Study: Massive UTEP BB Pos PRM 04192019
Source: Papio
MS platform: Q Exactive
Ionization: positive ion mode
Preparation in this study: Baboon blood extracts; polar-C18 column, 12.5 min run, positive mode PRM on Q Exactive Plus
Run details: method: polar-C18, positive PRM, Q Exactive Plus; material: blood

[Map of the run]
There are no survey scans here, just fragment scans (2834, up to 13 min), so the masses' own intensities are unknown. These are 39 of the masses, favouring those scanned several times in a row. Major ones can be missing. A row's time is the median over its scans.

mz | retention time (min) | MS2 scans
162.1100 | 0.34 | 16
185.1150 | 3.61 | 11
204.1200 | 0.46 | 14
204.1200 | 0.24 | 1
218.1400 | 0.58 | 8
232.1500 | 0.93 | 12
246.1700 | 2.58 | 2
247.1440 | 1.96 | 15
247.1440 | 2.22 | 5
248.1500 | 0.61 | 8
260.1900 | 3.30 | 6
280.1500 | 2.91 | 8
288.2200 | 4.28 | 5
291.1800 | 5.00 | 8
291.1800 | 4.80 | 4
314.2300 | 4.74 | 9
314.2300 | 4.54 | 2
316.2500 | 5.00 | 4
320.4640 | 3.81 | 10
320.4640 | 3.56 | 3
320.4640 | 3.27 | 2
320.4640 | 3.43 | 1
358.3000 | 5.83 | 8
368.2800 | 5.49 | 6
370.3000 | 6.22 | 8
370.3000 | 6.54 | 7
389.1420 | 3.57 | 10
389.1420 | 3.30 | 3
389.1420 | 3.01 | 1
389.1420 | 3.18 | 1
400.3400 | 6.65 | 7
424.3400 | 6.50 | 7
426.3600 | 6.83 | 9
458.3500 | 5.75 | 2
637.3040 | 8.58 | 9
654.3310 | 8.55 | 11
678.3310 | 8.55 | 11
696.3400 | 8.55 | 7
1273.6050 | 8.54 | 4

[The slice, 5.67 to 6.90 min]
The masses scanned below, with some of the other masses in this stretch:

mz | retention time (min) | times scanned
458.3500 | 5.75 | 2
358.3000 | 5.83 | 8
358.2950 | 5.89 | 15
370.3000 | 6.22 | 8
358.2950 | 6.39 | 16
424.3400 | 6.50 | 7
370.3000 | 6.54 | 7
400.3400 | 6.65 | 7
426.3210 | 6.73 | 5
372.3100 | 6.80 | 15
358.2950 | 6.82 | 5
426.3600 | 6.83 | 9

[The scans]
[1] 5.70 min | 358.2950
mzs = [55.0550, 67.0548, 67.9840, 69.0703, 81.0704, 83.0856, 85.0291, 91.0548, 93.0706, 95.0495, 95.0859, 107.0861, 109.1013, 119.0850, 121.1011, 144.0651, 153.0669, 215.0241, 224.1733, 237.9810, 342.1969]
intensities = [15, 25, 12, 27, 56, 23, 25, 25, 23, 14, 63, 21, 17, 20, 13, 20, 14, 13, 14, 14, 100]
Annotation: Best ion formula, uncertain: C20H40NO4+. This scan alone may not settle the call.
Annotated peaks:
  144.0651 C6H10NO3+
  121.1011 C9H13+
  119.0850 C9H11+
  109.1013 C8H13+
  107.0861 C8H11+
  95.0859 C7H11+
  95.0495 C6H7O+
  93.0706 C7H9+
  91.0548 C7H7+
  85.0291 C4H5O2+
  83.0856 C6H11+
  81.0704 C6H9+
  69.0703 C5H9+
  67.0548 C5H7+
  55.0550 C4H7+

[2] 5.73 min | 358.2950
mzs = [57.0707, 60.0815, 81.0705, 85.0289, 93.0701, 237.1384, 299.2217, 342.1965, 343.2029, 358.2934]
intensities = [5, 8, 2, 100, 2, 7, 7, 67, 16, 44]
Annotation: CAR 13:0, C20H39NO4, [M+H]+; acylcarnitine by its class-specific fragments. Branching and the place of the chain on the backbone are not determined.
Annotated peaks:
  358.2934 precursor
  299.2217 C17H31O4+ (C3H9N lost)
  85.0289 C4H5O2+
  60.0815 C3H10N+
  57.0707 C4H9+

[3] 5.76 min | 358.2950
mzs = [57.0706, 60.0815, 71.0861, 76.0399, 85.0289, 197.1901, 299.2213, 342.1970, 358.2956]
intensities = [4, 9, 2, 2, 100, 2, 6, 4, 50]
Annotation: Fragments are those of a acylcarnitine. Mass fits CAR 13:0, C20H39NO4, as [M+H]+.
Annotated peaks:
  358.2956 precursor
  299.2213 C17H31O4+ (C3H9N lost)
  85.0289 C4H5O2+
  60.0815 C3H10N+

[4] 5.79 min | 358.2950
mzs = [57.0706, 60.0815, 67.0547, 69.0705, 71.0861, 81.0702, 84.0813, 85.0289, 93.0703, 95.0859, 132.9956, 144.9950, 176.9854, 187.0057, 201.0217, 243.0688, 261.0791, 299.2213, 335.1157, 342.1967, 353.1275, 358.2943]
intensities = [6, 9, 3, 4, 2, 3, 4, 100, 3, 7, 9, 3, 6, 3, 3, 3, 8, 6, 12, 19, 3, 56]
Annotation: Fragments are those of a acylcarnitine. Mass fits CAR 13:0, C20H39NO4, as [M+H]+.
Annotated peaks:
  358.2943 precursor
  299.2213 C17H31O4+ (C3H9N lost)
  95.0859 C7H11+
  85.0289 C4H5O2+
  60.0815 C3H10N+
  57.0706 C4H9+

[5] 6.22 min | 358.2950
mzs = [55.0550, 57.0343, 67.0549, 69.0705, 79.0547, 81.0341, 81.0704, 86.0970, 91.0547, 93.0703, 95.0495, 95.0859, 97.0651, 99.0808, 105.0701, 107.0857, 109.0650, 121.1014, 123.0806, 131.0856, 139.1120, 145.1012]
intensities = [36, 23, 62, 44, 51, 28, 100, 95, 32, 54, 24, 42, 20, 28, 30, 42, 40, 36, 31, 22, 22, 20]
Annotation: Ion formula C20H40NO4+; adduct and structure open.
Annotated peaks:
  145.1012 C11H13+
  139.1120 C9H15O+
  131.0856 C10H11+
  123.0806 C8H11O+
  121.1014 C9H13+
  109.0650 C7H9O+
  107.0857 C8H11+
  105.0701 C8H9+
  99.0808 C6H11O+
  97.0651 C6H9O+
  95.0859 C7H11+
  95.0495 C6H7O+
  93.0703 C7H9+
  91.0547 C7H7+
  81.0704 C6H9+
  81.0341 C5H5O+
  79.0547 C6H7+
  69.0705 C5H9+
  67.0549 C5H7+
  57.0343 C3H5O+
  55.0550 C4H7+

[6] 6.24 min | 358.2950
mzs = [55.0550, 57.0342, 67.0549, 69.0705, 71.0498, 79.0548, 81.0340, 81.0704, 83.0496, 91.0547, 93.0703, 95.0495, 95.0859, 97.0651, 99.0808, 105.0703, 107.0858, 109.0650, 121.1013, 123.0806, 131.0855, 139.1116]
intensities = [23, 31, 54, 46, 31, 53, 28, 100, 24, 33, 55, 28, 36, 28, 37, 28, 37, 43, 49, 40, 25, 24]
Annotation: Level 3: related to the [M+NH4]+ ion of 14-hydroxy-14-(hydroxymethyl)-5,9-dimethyltetracyclo[11.2.1.0,.0,]hexadecane-5-carboxylic acid, CC1(C(=O)O)CCCC2(C)C3CCC4CC3(CCC12)CC4(O)CO, with +H4 (+4.0313 Da). Ion C20H40NO4+, neutral C20H36O4. The scaffold is a hypothesis.
Annotated peaks:
  139.1116 C9H15O+
  131.0855 C10H11+
  123.0806 C8H11O+
  121.1013 C9H13+
  109.0650 C7H9O+
  107.0858 C8H11+
  105.0703 C8H9+
  99.0808 C6H11O+
  97.0651 C6H9O+
  95.0859 C7H11+
  95.0495 C6H7O+
  93.0703 C7H9+
  91.0547 C7H7+
  83.0496 C5H7O+
  81.0704 C6H9+
  79.0548 C6H7+
  71.0498 C4H7O+
  69.0705 C5H9+
  67.0549 C5H7+
  57.0342 C3H5O+
  55.0550 C4H7+

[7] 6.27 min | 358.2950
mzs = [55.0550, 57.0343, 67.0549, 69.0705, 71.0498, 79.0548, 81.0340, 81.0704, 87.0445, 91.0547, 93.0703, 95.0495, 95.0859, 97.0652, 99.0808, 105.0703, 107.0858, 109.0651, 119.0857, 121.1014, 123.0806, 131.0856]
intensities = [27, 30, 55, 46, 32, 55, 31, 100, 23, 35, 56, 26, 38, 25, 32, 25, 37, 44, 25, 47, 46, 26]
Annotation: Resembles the [M+NH4]+ spectrum of 14-hydroxy-14-(hydroxymethyl)-5,9-dimethyltetracyclo[11.2.1.0,.0,]hexadecane-5-carboxylic acid (CC1(C(=O)O)CCCC2(C)C3CCC4CC3(CCC12)CC4(O)CO, m/z 354.2639); the precursor differs by +H4. Ion C20H40NO4+, neutral C20H36O4. The formula is firmer than the structure.
Annotated peaks:
  131.0856 C10H11+
  123.0806 C8H11O+
  121.1014 C9H13+
  119.0857 C9H11+
  109.0651 C7H9O+
  107.0858 C8H11+
  105.0703 C8H9+
  99.0808 C6H11O+
  97.0652 C6H9O+
  95.0859 C7H11+
  95.0495 C6H7O+
  93.0703 C7H9+
  91.0547 C7H7+
  81.0704 C6H9+
  79.0548 C6H7+
  71.0498 C4H7O+
  69.0705 C5H9+
  67.0549 C5H7+
  57.0343 C3H5O+
  55.0550 C4H7+

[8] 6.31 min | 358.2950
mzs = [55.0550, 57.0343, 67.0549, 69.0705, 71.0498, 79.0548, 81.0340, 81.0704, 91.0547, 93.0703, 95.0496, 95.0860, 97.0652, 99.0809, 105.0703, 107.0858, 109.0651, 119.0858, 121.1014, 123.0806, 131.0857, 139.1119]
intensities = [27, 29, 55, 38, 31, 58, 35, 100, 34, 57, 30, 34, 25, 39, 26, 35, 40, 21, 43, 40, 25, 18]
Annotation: Level 3: related to the [M+NH4]+ ion of 14-hydroxy-14-(hydroxymethyl)-5,9-dimethyltetracyclo[11.2.1.0,.0,]hexadecane-5-carboxylic acid, CC1(C(=O)O)CCCC2(C)C3CCC4CC3(CCC12)CC4(O)CO, with +H4 (+4.0313 Da). That gives C20H36O4 ([M+NH4]+). The scaffold is a hypothesis.
Annotated peaks:
  139.1119 C9H15O+
  131.0857 C10H11+
  123.0806 C8H11O+
  121.1014 C9H13+
  119.0858 C9H11+
  109.0651 C7H9O+
  107.0858 C8H11+
  105.0703 C8H9+
  99.0809 C6H11O+
  97.0652 C6H9O+
  95.0860 C7H11+
  95.0496 C6H7O+
  93.0703 C7H9+
  91.0547 C7H7+
  81.0704 C6H9+
  79.0548 C6H7+
  71.0498 C4H7O+
  69.0705 C5H9+
  67.0549 C5H7+
  57.0343 C3H5O+
  55.0550 C4H7+

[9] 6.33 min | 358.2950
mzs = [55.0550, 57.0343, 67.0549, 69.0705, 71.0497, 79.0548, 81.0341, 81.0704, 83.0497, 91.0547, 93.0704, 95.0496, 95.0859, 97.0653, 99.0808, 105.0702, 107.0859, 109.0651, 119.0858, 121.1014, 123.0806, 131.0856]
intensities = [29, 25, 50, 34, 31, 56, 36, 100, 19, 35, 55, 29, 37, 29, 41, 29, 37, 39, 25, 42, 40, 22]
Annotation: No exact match. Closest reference: 14-hydroxy-14-(hydroxymethyl)-5,9-dimethyltetracyclo[11.2.1.0,.0,]hexadecane-5-carboxylic acid, CC1(C(=O)O)CCCC2(C)C3CCC4CC3(CCC12)CC4(O)CO ([M+NH4]+ 354.2639), shifted by +4.0313 (+H4). Likely C20H36O4, observed as [M+NH4]+. Treat the relationship as a lead only.
Annotated peaks:
  131.0856 C10H11+
  123.0806 C8H11O+
  121.1014 C9H13+
  119.0858 C9H11+
  109.0651 C7H9O+
  107.0859 C8H11+
  105.0702 C8H9+
  99.0808 C6H11O+
  97.0653 C6H9O+
  95.0859 C7H11+
  95.0496 C6H7O+
  93.0704 C7H9+
  91.0547 C7H7+
  83.0497 C5H7O+
  81.0704 C6H9+
  79.0548 C6H7+
  71.0497 C4H7O+
  69.0705 C5H9+
  67.0549 C5H7+
  57.0343 C3H5O+
  55.0550 C4H7+

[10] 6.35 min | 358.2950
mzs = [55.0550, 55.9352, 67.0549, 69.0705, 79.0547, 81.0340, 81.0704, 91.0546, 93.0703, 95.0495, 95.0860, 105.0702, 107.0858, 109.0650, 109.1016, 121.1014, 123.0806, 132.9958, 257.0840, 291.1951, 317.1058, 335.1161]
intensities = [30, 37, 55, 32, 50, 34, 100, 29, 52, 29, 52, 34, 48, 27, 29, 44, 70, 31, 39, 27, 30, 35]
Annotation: Ion formula C20H40NO4+; adduct and structure open.
Annotated peaks:
  123.0806 C8H11O+
  121.1014 C9H13+
  109.1016 C8H13+
  109.0650 C7H9O+
  107.0858 C8H11+
  105.0702 C8H9+
  95.0860 C7H11+
  95.0495 C6H7O+
  93.0703 C7H9+
  91.0546 C7H7+
  81.0704 C6H9+
  81.0340 C5H5O+
  79.0547 C6H7+
  69.0705 C5H9+
  67.0549 C5H7+
  55.0550 C4H7+

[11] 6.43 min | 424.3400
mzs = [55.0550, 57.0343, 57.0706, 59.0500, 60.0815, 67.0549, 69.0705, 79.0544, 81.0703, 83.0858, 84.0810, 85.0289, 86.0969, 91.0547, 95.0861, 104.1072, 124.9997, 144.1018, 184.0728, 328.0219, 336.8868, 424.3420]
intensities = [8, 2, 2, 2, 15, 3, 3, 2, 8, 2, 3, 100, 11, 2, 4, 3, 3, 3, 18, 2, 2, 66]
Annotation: Ion formula C25H46NO4+; adduct and structure open. Likely class: Fatty Acyls.
Annotated peaks:
  424.3420 precursor
  95.0861 C7H11+
  86.0969 C5H12N+
  85.0289 C4H5O2+
  81.0703 C6H9+
  60.0815 C3H10N+
  55.0550 C4H7+

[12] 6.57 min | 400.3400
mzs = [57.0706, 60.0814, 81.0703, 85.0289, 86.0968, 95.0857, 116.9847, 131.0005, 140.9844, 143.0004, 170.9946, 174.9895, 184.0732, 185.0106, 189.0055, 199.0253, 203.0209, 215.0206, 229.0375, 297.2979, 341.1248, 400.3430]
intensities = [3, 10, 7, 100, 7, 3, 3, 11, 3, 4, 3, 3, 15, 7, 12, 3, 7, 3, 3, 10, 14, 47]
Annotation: Fragments are those of a acylcarnitine. Mass fits CAR 16:0, C23H45NO4, as [M+H]+.
Annotated peaks:
  400.3430 precursor
  86.0968 C5H12N+
  85.0289 C4H5O2+
  81.0703 C6H9+
  60.0814 C3H10N+

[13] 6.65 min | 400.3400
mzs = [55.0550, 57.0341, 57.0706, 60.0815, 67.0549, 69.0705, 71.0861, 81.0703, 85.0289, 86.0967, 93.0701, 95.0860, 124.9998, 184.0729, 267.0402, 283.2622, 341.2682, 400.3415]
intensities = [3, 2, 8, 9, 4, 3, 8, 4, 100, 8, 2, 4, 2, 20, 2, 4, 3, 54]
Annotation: Level 3: CAR 16:0 | C23H45NO4 | [M+H]+.
Annotated peaks:
  400.3415 precursor
  283.2622 C18H35O2+
  86.0967 C5H12N+
  85.0289 C4H5O2+
  81.0703 C6H9+
  71.0861 C5H11+
  67.0549 C5H7+
  60.0815 C3H10N+
  57.0706 C4H9+

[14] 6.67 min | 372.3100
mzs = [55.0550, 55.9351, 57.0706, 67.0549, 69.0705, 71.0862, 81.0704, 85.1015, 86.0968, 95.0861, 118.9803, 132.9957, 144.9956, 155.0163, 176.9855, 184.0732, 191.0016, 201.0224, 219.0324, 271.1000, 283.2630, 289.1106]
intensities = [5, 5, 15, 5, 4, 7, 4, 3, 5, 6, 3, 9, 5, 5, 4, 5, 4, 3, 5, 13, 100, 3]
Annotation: Ion formula C21H42NO4+; adduct and structure open.
Annotated peaks:
  283.2630 C18H35O2+ (C3H7NO2 lost)
  95.0861 C7H11+
  86.0968 C5H12N+
  81.0704 C6H9+
  71.0862 C5H11+
  69.0705 C5H9+
  67.0549 C5H7+
  57.0706 C4H9+
  55.0550 C4H7+

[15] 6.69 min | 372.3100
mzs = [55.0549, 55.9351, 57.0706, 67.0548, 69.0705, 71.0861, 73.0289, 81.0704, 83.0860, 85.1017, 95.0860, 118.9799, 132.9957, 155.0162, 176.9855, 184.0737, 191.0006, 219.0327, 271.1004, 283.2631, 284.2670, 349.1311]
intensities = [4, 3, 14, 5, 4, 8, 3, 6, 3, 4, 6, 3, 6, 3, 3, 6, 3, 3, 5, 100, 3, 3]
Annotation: Ion formula C21H42NO4+; adduct and structure open.
Annotated peaks:
  283.2631 C18H35O2+ (C3H7NO2 lost)
  95.0860 C7H11+
  81.0704 C6H9+
  71.0861 C5H11+
  67.0548 C5H7+
  57.0706 C4H9+
  55.0549 C4H7+

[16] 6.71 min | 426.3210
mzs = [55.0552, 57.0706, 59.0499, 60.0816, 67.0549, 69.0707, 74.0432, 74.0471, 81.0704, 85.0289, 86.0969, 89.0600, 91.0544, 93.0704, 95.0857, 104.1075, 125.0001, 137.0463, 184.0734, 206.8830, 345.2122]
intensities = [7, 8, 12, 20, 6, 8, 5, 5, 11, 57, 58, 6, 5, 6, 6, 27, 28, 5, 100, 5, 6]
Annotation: acylcarnitine; CAR 17:2;O; C24H43NO5; [M+H]+.
Annotated peaks:
  104.1075 C5H14NO+
  95.0857 C7H11+
  93.0704 C7H9+
  91.0544 C7H7+
  86.0969 C5H12N+
  85.0289 C4H5O2+
  81.0704 C6H9+
  69.0707 C5H9+
  67.0549 C5H7+
  60.0816 C3H10N+
  59.0499 C3H7O+
  57.0706 C4H9+
  55.0552 C4H7+

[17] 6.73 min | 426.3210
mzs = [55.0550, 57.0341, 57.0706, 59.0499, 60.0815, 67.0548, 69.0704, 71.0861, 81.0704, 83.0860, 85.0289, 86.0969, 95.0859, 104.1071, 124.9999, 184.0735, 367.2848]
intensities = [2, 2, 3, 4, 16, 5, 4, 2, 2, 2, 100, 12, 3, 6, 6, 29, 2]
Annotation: acylcarnitine; CAR 17:2;O; C24H43NO5; [M+H]+.
Annotated peaks:
  104.1071 C5H14NO+
  86.0969 C5H12N+
  85.0289 C4H5O2+
  69.0704 C5H9+
  67.0548 C5H7+
  60.0815 C3H10N+
  59.0499 C3H7O+

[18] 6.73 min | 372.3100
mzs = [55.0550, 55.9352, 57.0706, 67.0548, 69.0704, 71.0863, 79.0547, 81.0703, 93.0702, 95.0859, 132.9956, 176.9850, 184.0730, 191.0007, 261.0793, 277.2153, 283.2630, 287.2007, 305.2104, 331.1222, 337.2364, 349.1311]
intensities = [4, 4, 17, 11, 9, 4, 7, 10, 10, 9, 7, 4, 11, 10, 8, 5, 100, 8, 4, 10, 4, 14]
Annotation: Ion formula C21H42NO4+; adduct and structure open.
Annotated peaks:
  283.2630 C18H35O2+ (C3H7NO2 lost)
  277.2153 C18H29O2+
  95.0859 C7H11+
  93.0702 C7H9+
  81.0703 C6H9+
  79.0547 C6H7+
  71.0863 C5H11+
  69.0704 C5H9+
  67.0548 C5H7+
  57.0706 C4H9+
  55.0550 C4H7+

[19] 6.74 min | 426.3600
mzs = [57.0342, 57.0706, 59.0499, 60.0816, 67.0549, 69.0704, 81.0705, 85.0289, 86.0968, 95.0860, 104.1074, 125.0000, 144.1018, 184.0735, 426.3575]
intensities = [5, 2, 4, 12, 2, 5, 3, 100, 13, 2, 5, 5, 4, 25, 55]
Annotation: Fragments are those of a acylcarnitine. Mass fits CAR 18:1, C25H47NO4, as [M+H]+.
Annotated peaks:
  426.3575 precursor
  144.1018 C7H14NO2+
  104.1074 C5H14NO+
  86.0968 C5H12N+
  85.0289 C4H5O2+
  69.0704 C5H9+
  60.0816 C3H10N+
  57.0342 C3H5O+

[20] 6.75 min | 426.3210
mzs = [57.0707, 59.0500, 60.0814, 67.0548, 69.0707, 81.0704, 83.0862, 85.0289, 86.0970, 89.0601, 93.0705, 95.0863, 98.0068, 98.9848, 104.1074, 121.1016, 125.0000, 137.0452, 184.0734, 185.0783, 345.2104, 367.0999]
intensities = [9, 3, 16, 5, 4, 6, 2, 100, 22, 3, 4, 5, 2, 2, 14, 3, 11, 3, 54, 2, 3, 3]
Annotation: Fragments are those of a acylcarnitine. Mass fits CAR 17:2;O, C24H43NO5, as [M+H]+. The places of the oxygens and of any double bond are not determined.
Annotated peaks:
  104.1074 C5H14NO+
  95.0863 C7H11+
  86.0970 C5H12N+
  85.0289 C4H5O2+
  81.0704 C6H9+
  67.0548 C5H7+
  60.0814 C3H10N+
  57.0707 C4H9+

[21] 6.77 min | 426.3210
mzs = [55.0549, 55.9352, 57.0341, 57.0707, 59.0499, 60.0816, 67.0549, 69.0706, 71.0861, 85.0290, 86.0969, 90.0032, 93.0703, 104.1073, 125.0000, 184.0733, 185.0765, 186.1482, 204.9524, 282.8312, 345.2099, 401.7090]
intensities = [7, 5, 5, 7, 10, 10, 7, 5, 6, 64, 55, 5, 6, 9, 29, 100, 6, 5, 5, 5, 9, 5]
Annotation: Fragments are those of a acylcarnitine. Mass fits CAR 17:2;O, C24H43NO5, as [M+H]+.
Annotated peaks:
  186.1482 C10H20NO2+
  104.1073 C5H14NO+
  93.0703 C7H9+
  86.0969 C5H12N+
  85.0290 C4H5O2+
  71.0861 C5H11+
  69.0706 C5H9+
  67.0549 C5H7+
  60.0816 C3H10N+
  59.0499 C3H7O+
  57.0707 C4H9+
  57.0341 C3H5O+
  55.0549 C4H7+

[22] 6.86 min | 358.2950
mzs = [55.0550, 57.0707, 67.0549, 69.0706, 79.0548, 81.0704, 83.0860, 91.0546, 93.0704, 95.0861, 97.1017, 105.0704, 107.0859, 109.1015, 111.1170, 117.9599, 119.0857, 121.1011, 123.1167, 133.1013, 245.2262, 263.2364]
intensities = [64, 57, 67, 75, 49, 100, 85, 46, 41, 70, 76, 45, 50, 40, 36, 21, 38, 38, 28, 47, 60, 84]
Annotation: Ion formula C20H40NO4+; adduct and structure open.
Annotated peaks:
  263.2364 C18H31O+
  245.2262 C18H29+
  133.1013 C10H13+
  123.1167 C9H15+
  121.1011 C9H13+
  119.0857 C9H11+
  111.1170 C8H15+
  109.1015 C8H13+
  107.0859 C8H11+
  105.0704 C8H9+
  97.1017 C7H13+
  95.0861 C7H11+
  93.0704 C7H9+
  91.0546 C7H7+
  83.0860 C6H11+
  81.0704 C6H9+
  79.0548 C6H7+
  69.0706 C5H9+
  67.0549 C5H7+
  57.0707 C4H9+
  55.0550 C4H7+

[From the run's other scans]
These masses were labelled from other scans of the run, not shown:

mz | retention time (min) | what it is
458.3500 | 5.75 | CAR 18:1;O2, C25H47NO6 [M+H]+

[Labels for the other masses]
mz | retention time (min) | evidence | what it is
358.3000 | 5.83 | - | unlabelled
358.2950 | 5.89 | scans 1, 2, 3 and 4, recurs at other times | CAR 13:0, C20H39NO4 [M+H]+ (perhaps background, or a peak's tail)
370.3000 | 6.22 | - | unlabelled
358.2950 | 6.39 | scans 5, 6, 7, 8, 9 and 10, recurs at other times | probably C20H36O4 [M+NH4]+ (perhaps background, or a peak's tail)
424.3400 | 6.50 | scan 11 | C25H46NO4+
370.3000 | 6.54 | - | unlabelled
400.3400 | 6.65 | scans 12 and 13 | CAR 16:0, C23H45NO4 [M+H]+
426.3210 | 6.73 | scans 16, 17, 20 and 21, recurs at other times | CAR 17:2;O, C24H43NO5 [M+H]+ (perhaps background, or a peak's tail)
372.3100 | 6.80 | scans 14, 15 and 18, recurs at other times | C21H42NO4+ (perhaps background, or a peak's tail)
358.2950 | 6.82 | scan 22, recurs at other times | C20H40NO4+ (perhaps background, or a peak's tail)
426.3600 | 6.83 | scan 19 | CAR 18:1, C25H47NO4 [M+H]+